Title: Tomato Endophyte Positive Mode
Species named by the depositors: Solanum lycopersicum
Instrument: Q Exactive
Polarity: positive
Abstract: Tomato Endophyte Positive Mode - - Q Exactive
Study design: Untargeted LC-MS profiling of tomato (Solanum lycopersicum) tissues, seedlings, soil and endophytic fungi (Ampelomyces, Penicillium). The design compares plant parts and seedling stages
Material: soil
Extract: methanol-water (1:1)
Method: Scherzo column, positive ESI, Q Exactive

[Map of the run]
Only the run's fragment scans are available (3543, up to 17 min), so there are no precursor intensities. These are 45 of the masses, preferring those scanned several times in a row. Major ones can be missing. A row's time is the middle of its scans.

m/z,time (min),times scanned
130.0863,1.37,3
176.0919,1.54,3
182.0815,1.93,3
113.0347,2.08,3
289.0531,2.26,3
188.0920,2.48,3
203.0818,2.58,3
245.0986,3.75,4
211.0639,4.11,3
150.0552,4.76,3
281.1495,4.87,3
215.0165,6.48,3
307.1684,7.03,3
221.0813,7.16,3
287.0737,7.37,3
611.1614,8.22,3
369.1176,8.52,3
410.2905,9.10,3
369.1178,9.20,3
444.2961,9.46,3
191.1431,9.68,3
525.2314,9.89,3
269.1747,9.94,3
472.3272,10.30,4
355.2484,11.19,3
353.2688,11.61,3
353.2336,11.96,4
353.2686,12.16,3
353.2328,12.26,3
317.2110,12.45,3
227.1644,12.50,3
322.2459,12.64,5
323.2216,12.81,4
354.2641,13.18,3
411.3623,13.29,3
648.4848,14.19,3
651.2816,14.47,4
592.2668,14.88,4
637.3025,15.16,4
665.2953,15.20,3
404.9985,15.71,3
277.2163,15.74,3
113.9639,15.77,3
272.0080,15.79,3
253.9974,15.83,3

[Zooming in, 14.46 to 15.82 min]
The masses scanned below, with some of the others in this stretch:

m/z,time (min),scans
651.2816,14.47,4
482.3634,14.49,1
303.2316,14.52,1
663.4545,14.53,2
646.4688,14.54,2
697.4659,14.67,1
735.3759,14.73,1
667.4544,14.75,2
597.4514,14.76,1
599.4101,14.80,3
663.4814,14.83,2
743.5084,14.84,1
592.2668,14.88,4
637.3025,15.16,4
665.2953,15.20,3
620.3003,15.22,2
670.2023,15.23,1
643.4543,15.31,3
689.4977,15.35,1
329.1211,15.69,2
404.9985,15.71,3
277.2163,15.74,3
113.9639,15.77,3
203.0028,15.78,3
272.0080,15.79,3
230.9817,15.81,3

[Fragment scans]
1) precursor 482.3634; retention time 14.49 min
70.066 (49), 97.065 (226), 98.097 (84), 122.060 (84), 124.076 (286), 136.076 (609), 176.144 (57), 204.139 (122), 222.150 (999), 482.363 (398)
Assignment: Best ion formula, uncertain: C31H48NO3+. Another ion of the same compound would help confirm this. Estimated probability 0.89.
Fragment ions: 70.066 C4H8N+ | 97.065 C6H9O+ | 98.097 C6H12N+ | 122.060 C7H8NO+ | 124.076 C7H10NO+ | 136.076 C8H10NO+ | 176.144 C12H18N+ | 204.139 C13H18NO+ | 222.150 C13H20NO2+ | 482.363 C31H48NO3+ (precursor)

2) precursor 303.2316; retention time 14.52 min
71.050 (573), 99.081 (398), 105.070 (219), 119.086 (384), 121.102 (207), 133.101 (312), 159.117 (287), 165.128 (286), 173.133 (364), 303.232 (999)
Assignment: Best ion formula, uncertain: C20H31O2+. Estimated probability 0.78.
Fragment ions: 71.050 C4H7O+ | 99.081 C6H11O+ | 105.070 C8H9+ | 119.086 C9H11+ | 121.102 C9H13+ | 133.101 C10H13+ | 159.117 C12H15+ | 165.128 C11H17O+ | 173.133 C13H17+ | 303.232 C20H31O2+ (precursor)

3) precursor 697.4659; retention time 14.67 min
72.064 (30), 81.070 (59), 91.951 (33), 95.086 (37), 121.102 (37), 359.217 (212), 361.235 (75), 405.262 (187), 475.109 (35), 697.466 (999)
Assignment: By mass alone: 121.102 C9H13+, 95.086 C7H11+, 81.070 C6H9+.

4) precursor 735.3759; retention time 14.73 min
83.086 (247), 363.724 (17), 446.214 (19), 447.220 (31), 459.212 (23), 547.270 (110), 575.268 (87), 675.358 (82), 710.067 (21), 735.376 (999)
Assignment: Precursor loses C2H4O2 to 675.358. By mass alone: 83.086 C6H11+.

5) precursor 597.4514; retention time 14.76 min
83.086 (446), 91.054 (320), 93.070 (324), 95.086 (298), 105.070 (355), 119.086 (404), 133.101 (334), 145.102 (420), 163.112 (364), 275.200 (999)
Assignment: Best ion formula, uncertain: C38H61O5+. Estimated probability 0.78.
Fragment ions: 83.086 C6H11+ | 91.054 C7H7+ | 93.070 C7H9+ | 95.086 C7H11+ | 105.070 C8H9+ | 119.086 C9H11+ | 133.101 C10H13+ | 145.102 C11H13+ | 163.112 C11H15O+ | 275.200 C18H27O2+

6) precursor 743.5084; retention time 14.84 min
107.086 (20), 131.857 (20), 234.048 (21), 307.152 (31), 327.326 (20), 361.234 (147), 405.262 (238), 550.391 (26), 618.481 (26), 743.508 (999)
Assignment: By mass alone: 107.086 C8H11+.

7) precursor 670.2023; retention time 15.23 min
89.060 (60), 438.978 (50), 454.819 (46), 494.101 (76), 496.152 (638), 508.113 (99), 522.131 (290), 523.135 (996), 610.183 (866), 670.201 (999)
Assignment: Precursor loses C2H4O2 to 610.183. By mass alone: 89.060 C4H9O2+.

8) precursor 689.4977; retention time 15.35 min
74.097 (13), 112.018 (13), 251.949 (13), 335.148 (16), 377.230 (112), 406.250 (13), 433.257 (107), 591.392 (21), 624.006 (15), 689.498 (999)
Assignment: Best ion formula, uncertain: C39H70NaO8+. Estimated probability 0.81.
Fragment ions: 377.230 C20H34NaO5+ | 433.257 C23H38NaO6+ | 689.498 C39H70NaO8+ (precursor)

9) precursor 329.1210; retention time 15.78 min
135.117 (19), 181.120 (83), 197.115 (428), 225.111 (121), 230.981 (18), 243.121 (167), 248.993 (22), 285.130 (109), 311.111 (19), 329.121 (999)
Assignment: Ion C13H22NaO8+, likely [M+Na]+ of C13H22O8; structure open. Estimated probability 0.97.
Fragment ions: 135.117 C10H15+ | 181.120 C9H18NaO2+ | 197.115 C9H18NaO3+ | 225.111 C10H18NaO4+ | 243.121 C10H20NaO5+ (loss of C3H2O3) | 285.130 C12H22NaO6+ (loss of CO2) | 311.111 C13H20NaO7+ (loss of H2O) | 329.121 C13H22NaO8+ (precursor)

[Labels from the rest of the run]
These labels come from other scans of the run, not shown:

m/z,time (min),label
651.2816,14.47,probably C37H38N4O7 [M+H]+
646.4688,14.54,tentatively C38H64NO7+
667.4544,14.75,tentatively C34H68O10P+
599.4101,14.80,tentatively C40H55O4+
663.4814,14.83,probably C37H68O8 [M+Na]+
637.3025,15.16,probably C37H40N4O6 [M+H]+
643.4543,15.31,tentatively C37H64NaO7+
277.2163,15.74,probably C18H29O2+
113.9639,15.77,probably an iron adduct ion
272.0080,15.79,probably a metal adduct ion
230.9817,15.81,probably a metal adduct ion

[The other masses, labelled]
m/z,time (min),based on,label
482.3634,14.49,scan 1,tentatively C31H48NO3+
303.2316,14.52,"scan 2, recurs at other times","tentatively C20H31O2+ (perhaps background, or a peak's tail)"
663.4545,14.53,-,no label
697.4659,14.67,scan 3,no label
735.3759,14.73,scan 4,no label
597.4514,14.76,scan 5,tentatively C38H61O5+
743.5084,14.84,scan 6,no label
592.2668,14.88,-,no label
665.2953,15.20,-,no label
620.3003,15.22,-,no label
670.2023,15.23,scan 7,no label
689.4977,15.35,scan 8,tentatively C39H70NaO8+
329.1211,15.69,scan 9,probably C13H22O8 [M+Na]+
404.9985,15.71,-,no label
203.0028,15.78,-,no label